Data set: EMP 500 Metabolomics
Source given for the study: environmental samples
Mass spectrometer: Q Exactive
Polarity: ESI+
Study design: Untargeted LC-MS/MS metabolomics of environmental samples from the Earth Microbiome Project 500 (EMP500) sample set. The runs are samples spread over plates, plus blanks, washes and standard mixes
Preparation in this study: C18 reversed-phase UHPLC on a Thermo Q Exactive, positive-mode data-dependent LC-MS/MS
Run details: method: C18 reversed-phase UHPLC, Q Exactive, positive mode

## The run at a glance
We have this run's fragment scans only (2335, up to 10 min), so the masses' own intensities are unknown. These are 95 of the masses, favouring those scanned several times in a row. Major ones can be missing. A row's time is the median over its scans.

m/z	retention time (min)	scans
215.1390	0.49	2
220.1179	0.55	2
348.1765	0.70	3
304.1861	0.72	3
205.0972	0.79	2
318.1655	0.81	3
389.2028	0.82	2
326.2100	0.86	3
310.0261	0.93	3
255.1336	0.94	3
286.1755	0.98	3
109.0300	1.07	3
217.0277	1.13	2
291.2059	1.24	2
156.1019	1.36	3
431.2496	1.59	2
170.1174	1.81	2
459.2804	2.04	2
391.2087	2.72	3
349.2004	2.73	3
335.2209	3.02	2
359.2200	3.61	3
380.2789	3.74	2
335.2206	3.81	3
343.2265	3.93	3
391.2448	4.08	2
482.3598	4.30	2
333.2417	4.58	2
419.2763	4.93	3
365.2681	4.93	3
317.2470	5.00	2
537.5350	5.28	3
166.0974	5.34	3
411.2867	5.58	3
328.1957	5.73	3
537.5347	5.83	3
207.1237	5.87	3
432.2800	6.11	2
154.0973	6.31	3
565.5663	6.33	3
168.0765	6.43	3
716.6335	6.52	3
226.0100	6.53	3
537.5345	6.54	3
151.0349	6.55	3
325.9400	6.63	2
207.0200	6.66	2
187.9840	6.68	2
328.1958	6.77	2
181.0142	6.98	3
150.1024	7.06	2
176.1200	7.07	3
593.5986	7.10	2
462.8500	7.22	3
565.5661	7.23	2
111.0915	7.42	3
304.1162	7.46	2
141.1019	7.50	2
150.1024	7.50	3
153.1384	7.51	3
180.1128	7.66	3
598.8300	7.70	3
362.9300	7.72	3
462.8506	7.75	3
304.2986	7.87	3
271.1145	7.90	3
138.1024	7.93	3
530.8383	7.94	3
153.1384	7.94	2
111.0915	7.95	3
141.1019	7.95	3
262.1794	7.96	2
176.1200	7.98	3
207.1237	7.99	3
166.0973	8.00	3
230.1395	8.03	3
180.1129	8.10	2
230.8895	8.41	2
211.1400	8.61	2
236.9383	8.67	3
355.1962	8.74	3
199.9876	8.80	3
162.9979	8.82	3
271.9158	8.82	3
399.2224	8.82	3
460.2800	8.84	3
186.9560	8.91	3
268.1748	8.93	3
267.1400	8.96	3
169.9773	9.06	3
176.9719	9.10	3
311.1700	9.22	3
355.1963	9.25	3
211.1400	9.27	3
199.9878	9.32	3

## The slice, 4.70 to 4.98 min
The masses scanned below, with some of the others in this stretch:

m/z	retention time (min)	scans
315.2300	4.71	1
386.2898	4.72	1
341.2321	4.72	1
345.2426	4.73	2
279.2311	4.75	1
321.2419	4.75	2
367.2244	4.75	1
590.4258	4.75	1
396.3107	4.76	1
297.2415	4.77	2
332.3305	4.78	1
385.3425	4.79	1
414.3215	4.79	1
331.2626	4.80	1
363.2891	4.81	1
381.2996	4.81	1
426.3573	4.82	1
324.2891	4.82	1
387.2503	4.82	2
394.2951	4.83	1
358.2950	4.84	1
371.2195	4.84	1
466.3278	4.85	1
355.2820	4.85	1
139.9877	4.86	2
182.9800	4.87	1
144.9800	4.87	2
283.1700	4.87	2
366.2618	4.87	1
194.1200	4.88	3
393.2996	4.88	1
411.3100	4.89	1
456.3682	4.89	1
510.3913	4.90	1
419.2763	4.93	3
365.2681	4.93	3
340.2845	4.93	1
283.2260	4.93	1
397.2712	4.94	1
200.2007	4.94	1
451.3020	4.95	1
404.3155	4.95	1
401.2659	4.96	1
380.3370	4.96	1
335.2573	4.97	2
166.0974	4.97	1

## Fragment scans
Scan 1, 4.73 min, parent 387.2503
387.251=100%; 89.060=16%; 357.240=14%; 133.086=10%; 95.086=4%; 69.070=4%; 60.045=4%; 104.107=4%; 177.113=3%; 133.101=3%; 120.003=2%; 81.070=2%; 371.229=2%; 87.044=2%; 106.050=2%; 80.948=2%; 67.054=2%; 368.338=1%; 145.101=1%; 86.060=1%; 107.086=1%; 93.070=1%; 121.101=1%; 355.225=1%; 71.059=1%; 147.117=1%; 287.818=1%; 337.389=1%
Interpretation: Best ion formula, uncertain: C22H36NaO4+. Estimated probability 0.86.
Fragment ions: 387.251 C22H36NaO4+ (precursor) | 357.240 C21H34NaO3+ loss of CH2O | 355.225 C21H32NaO3+ loss of CH4O | 147.117 C11H15+ | 145.101 C11H13+ | 133.101 C10H13+ | 121.101 C9H13+ | 107.086 C8H11+ | 95.086 C7H11+ | 93.070 C7H9+ | 87.044 C4H7O2+ | 81.070 C6H9+ | 69.070 C5H9+ | 67.054 C5H7+

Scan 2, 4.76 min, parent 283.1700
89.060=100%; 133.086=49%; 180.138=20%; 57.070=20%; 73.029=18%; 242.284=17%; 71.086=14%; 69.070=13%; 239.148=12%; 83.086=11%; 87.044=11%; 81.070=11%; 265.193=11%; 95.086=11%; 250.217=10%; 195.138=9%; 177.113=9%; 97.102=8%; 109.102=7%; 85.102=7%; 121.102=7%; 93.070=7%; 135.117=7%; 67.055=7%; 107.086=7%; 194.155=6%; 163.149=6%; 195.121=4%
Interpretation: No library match. Formula: undetermined. Low-mass fragments fit 135.117 C10H15+, 133.086 C6H13O3+, 121.102 C9H13+, 109.102 C8H13+, 107.086 C8H11+, 97.102 C7H13+, 95.086 C7H11+, 93.070 C7H9+, 89.060 C4H9O2+, 87.044 C4H7O2+, 85.102 C6H13+, 83.086 C6H11+, 81.070 C6H9+, 73.029 C3H5O2+, 71.086 C5H11+, 69.070 C5H9+, 67.055 C5H7+, 57.070 C4H9+.

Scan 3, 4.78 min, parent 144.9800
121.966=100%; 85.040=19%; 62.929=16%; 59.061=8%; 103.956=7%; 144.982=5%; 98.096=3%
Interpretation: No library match. Formula: undetermined.

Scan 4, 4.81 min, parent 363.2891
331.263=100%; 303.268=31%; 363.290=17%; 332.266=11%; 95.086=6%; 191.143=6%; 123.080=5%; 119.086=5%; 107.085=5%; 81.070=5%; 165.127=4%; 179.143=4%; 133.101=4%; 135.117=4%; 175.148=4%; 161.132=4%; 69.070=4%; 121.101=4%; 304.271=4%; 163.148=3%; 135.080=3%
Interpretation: Ion C23H39O3+, likely [M+H]+ of C23H38O3; structure open. Estimated probability 0.89.
Fragment ions: 363.290 C23H39O3+ (precursor) | 331.263 C22H35O2+ loss of CH4O | 303.268 C21H35O+ loss of C2H4O2 | 191.143 C13H19O+ | 165.127 C11H17O+ | 123.080 C8H11O+ | 119.086 C9H11+ | 107.085 C8H11+ | 95.086 C7H11+ | 81.070 C6H9+

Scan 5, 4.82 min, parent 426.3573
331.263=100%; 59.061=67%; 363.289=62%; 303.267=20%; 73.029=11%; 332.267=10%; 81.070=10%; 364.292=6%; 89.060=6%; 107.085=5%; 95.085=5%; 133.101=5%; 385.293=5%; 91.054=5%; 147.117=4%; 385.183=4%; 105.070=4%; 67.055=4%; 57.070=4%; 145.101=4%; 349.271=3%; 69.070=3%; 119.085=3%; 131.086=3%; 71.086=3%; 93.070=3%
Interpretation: Ion C25H48NO4+, likely [M+NH4]+ of C25H44O4; structure open. Estimated probability 0.94. Class: Fatty Acyls.
Fragment ions: 363.289 C23H39O3+ | 331.263 C22H35O2+ | 147.117 C11H15+ | 133.101 C10H13+ | 107.085 C8H11+ | 105.070 C8H9+ | 95.085 C7H11+ | 91.054 C7H7+ | 81.070 C6H9+ | 73.029 C3H5O2+ | 67.055 C5H7+ | 57.070 C4H9+

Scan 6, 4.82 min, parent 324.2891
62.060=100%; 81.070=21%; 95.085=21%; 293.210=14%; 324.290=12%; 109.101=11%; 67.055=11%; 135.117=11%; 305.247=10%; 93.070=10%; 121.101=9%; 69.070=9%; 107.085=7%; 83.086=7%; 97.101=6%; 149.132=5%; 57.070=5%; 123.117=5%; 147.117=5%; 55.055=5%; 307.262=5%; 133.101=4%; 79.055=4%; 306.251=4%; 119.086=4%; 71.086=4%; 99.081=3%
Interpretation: Lipid NAE 18:2 (C20H37NO2, [M+H]+); chains and positions are not fixed. Estimated probability 0.92.
Fragment ions: 324.290 C20H38NO2+ (precursor) | 307.262 C20H35O2+ loss of NH3 | 149.132 C11H17+ | 147.117 C11H15+ | 135.117 C10H15+ | 133.101 C10H13+ | 123.117 C9H15+ | 121.101 C9H13+ | 109.101 C8H13+ | 107.085 C8H11+ | 97.101 C7H13+ | 95.085 C7H11+ | 93.070 C7H9+ | 83.086 C6H11+ | 81.070 C6H9+ | 79.055 C6H7+ | 69.070 C5H9+ | 67.055 C5H7+ | 62.060 C2H8NO+ | 57.070 C4H9+ | 55.055 C4H7+

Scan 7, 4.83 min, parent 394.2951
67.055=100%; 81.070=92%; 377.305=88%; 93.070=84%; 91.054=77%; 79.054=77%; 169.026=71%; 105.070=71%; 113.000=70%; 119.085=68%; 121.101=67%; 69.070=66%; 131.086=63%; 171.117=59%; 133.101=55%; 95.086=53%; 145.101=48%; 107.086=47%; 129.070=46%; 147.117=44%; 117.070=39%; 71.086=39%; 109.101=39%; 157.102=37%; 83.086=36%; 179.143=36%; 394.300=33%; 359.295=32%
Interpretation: Composition C23H40NO4+; not identified further. Estimated probability 0.99.
Fragment ions: 179.143 C12H19O+ | 171.117 C13H15+ | 157.102 C12H13+ | 147.117 C11H15+ | 145.101 C11H13+ | 133.101 C10H13+ | 131.086 C10H11+ | 129.070 C10H9+ | 121.101 C9H13+ | 119.085 C9H11+ | 117.070 C9H9+ | 109.101 C8H13+ | 107.086 C8H11+ | 105.070 C8H9+ | 95.086 C7H11+ | 93.070 C7H9+ | 91.054 C7H7+ | 83.086 C6H11+ | 81.070 C6H9+ | 79.054 C6H7+ | 71.086 C5H11+ | 69.070 C5H9+ | 67.055 C5H7+

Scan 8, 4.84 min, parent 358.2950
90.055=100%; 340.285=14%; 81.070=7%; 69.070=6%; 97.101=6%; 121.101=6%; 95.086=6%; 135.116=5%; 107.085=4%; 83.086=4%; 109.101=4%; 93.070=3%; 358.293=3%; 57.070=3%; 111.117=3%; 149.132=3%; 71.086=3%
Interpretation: Composition C20H40NO4+; not identified further. Estimated probability 1.00. Class: Carboxylic acids and derivatives.
Fragment ions: 358.293 C20H40NO4+ (precursor) | 340.285 C20H38NO3+ loss of H2O | 135.116 C10H15+ | 121.101 C9H13+ | 107.085 C8H11+ | 97.101 C7H13+ | 95.086 C7H11+ | 90.055 C3H8NO2+ | 83.086 C6H11+ | 81.070 C6H9+ | 69.070 C5H9+

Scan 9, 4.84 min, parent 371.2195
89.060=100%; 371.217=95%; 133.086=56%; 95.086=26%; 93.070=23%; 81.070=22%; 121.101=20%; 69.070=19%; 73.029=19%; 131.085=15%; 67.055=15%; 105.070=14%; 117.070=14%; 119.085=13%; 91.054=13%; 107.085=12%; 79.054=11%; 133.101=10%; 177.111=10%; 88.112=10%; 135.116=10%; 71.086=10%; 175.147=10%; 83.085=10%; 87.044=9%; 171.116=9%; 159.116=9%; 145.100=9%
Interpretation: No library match. Formula: undetermined. Low-mass fragments fit 171.116 C13H15+, 159.116 C12H15+, 145.100 C11H13+, 135.116 C10H15+, 133.101 C10H13+, 133.086 C6H13O3+, 131.085 C10H11+, 121.101 C9H13+, 119.085 C9H11+, 117.070 C9H9+, 107.085 C8H11+, 105.070 C8H9+, 95.086 C7H11+, 93.070 C7H9+, 91.054 C7H7+, 89.060 C4H9O2+, 88.112 C5H14N+, 87.044 C4H7O2+, 83.085 C6H11+, 81.070 C6H9+, 79.054 C6H7+, 73.029 C3H5O2+, 71.086 C5H11+, 69.070 C5H9+, 67.055 C5H7+.

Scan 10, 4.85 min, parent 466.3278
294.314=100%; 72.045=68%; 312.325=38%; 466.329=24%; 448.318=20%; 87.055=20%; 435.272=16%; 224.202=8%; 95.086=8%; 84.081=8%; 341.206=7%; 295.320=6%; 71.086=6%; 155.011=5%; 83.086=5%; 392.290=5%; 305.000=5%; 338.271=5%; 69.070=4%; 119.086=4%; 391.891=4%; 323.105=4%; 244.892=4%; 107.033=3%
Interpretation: Ion C23H49NO6P+, likely [M+H]+ of C23H48NO6P; structure open. Estimated probability 0.94. Class: Glycerophospholipids.
Fragment ions: 466.329 C23H49NO6P+ (precursor) | 448.318 C23H47NO5P+ loss of H2O | 338.271 C20H36NO3+ | 312.325 C20H42NO+ | 294.314 C20H40N+ | 224.202 C14H26NO+ | 155.011 C3H8O5P+ | 119.086 C9H11+ | 95.086 C7H11+ | 84.081 C5H10N+ | 83.086 C6H11+ | 72.045 C3H6NO+ | 71.086 C5H11+ | 69.070 C5H9+

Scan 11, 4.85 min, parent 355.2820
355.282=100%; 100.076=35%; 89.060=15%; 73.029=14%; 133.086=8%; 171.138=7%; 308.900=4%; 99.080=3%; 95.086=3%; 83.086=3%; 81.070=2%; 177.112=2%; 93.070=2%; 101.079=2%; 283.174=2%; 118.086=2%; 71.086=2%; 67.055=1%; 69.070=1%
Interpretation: Best ion formula, uncertain: C21H39O4+. A better scan would help confirm this. Estimated probability 0.75.
Fragment ions: 355.282 C21H39O4+ (precursor) | 171.138 C10H19O2+ | 99.080 C6H11O+ | 95.086 C7H11+ | 93.070 C7H9+ | 83.086 C6H11+ | 81.070 C6H9+ | 73.029 C3H5O2+ | 71.086 C5H11+

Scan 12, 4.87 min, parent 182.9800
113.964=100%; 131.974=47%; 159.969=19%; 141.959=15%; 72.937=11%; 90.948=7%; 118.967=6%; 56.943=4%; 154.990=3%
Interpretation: Reads as inorganic or metal-containing ion. Estimated probability 0.80.

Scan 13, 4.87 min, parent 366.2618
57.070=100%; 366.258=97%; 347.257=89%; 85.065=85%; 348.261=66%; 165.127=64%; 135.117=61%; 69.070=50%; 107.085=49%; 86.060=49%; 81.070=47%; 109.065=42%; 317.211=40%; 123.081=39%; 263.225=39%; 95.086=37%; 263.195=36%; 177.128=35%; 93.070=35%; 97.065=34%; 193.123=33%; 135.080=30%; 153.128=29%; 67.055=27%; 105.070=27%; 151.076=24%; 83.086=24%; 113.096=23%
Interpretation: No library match. Formula: undetermined. Low-mass fragments fit 153.128 C10H17O+, 135.117 C10H15+, 135.080 C9H11O+, 123.081 C8H11O+, 113.096 C7H13O+, 107.085 C8H11+, 105.070 C8H9+, 97.065 C6H9O+, 95.086 C7H11+, 93.070 C7H9+, 86.060 C4H8NO+, 85.065 C5H9O+, 83.086 C6H11+, 81.070 C6H9+, 69.070 C5H9+, 67.055 C5H7+, 57.070 C4H9+.

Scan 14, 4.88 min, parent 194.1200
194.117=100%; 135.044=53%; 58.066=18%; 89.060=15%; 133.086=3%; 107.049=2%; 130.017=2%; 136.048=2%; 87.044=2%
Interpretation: Ion C11H16NO2+, likely [M+H]+ of C11H15NO2; structure open. Estimated probability 0.83.
Fragment ions: 194.117 C11H16NO2+ (precursor) | 135.044 C8H7O2+ loss of C3H9N | 107.049 C7H7O+ loss of C4H9NO | 58.066 C3H8N+
Ranked candidates for C11H15NO2 [M+H]+: 20% Butyl 4-aminobenzoate, CCCCOC(=O)c1ccc(N)cc1 | 4% pentyl pyridine-4-carboxylate, CCCCCOC(=O)c1ccncc1 | 76% none of these

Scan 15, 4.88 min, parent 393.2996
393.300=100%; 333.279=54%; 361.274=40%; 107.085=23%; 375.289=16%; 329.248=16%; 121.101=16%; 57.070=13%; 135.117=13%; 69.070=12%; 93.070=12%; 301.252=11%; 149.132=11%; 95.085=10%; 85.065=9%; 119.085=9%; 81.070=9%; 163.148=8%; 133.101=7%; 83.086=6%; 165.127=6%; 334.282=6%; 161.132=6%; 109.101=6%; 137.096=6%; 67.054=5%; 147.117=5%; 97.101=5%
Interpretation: Composition C24H41O4+; not identified further. Estimated probability 1.00.
Fragment ions: 393.300 C24H41O4+ (precursor) | 375.289 C24H39O3+ loss of H2O | 361.274 C23H37O3+ loss of CH4O | 333.279 C22H37O2+ loss of C2H4O2 | 329.248 C22H33O2+ | 301.252 C21H33O+ loss of C3H8O3 | 165.127 C11H17O+ | 163.148 C12H19+ | 161.132 C12H17+ | 149.132 C11H17+ | 147.117 C11H15+ | 137.096 C9H13O+ | 135.117 C10H15+ | 133.101 C10H13+ | 121.101 C9H13+ | 119.085 C9H11+ | 109.101 C8H13+ | 107.085 C8H11+ | 97.101 C7H13+ | 95.085 C7H11+ | 93.070 C7H9+ | 85.065 C5H9O+ | 83.086 C6H11+ | 81.070 C6H9+ | 69.070 C5H9+ | 67.054 C5H7+ | 57.070 C4H9+

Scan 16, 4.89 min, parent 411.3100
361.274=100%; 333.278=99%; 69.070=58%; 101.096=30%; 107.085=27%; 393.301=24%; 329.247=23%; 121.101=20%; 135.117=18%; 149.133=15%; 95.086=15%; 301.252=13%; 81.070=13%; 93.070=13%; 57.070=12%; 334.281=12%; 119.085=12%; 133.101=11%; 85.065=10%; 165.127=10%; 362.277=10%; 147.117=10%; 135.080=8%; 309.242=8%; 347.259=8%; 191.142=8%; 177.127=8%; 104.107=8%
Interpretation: Composition C24H43O5+; not identified further. Estimated probability 1.00.
Fragment ions: 393.301 C24H41O4+ loss of H2O | 361.274 C23H37O3+ | 347.259 C22H35O3+ | 333.278 C22H37O2+ loss of C2H6O3 | 329.247 C22H33O2+ | 309.242 C19H33O3+ | 301.252 C21H33O+ | 191.142 C13H19O+ | 177.127 C12H17O+ | 165.127 C11H17O+ | 149.133 C11H17+ | 147.117 C11H15+ | 135.117 C10H15+ | 135.080 C9H11O+ | 133.101 C10H13+ | 121.101 C9H13+ | 119.085 C9H11+ | 107.085 C8H11+ | 101.096 C6H13O+ | 95.086 C7H11+ | 93.070 C7H9+ | 85.065 C5H9O+ | 81.070 C6H9+ | 69.070 C5H9+ | 57.070 C4H9+

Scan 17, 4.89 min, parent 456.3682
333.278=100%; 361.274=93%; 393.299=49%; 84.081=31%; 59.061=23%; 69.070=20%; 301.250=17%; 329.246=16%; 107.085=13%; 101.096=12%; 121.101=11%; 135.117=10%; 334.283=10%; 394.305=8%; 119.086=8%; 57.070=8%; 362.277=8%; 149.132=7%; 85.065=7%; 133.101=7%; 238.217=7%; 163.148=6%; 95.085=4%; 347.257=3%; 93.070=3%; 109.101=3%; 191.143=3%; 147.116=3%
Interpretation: Best ion formula, uncertain: C26H50NO5+. Another ion of the same compound would help confirm this. Estimated probability 0.60.
Fragment ions: 393.299 C24H41O4+ | 361.274 C23H37O3+ | 238.217 C15H28NO+ | 163.148 C12H19+ | 149.132 C11H17+ | 135.117 C10H15+ | 133.101 C10H13+ | 121.101 C9H13+ | 119.086 C9H11+ | 107.085 C8H11+ | 101.096 C6H13O+ | 85.065 C5H9O+ | 84.081 C5H10N+ | 69.070 C5H9+ | 57.070 C4H9+

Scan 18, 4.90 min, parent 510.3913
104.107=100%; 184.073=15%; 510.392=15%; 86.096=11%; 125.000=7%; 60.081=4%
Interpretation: [M+H]+ of LPC O-18:0, C26H56NO6P; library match, given at the level the spectrum supports. Branching and the place of the chain on the backbone are not determined. Belongs to ether lysophosphatidylcholine.
Fragment ions: 510.392 C26H57NO6P+ (precursor) | 184.073 C5H15NO4P+ | 125.000 C2H6O4P+ | 104.107 C5H14NO+ | 86.096 C5H12N+ | 60.081 C3H10N+

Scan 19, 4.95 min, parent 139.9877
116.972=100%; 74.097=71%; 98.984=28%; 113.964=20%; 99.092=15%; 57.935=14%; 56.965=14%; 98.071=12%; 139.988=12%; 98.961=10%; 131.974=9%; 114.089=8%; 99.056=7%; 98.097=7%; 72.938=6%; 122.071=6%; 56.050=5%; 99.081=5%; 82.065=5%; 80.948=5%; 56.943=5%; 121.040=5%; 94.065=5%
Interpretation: Reads as inorganic or metal-containing ion. A better scan would help confirm this. Estimated probability 0.78.

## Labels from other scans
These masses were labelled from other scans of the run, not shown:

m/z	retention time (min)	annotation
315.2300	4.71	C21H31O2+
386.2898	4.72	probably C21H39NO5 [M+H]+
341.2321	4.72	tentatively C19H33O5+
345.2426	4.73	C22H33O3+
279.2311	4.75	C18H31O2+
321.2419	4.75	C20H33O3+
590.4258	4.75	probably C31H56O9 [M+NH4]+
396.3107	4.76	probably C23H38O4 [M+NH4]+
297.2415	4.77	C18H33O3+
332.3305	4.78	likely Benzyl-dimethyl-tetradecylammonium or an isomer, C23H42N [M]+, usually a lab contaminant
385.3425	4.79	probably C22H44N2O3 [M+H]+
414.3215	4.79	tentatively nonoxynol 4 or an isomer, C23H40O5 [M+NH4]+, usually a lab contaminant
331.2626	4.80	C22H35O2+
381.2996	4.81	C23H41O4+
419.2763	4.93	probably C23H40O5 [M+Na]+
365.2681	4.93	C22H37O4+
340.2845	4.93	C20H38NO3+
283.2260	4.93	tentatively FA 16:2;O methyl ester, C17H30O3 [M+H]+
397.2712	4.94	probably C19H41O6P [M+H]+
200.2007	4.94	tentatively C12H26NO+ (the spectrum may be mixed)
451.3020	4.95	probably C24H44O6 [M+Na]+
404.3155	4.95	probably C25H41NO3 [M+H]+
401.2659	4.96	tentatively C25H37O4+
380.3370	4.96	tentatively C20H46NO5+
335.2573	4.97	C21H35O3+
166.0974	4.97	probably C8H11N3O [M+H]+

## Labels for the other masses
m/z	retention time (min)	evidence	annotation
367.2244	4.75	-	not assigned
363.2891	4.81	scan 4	probably C23H38O3 [M+H]+
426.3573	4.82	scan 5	probably C25H44O4 [M+NH4]+
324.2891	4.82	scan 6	NAE 18:2, C20H37NO2 [M+H]+
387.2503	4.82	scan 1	tentatively C22H36NaO4+
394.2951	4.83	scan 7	C23H40NO4+
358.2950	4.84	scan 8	C20H40NO4+
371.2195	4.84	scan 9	not assigned
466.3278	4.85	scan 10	probably C23H48NO6P [M+H]+
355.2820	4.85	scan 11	tentatively C21H39O4+
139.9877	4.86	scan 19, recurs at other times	probably an inorganic or metal-containing ion (perhaps background, or a peak's tail)
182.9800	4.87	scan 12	probably an inorganic or metal-containing ion
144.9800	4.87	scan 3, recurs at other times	not assigned (perhaps background, or a peak's tail)
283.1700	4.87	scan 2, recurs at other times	not assigned (perhaps background, or a peak's tail)
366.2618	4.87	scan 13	not assigned
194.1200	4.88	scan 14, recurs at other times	probably C11H15NO2 [M+H]+ (perhaps background, or a peak's tail)
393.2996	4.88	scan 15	C24H41O4+
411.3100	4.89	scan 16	C24H43O5+
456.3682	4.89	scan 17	tentatively C26H50NO5+
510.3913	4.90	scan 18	putatively LPC O-18:0, C26H56NO6P [M+H]+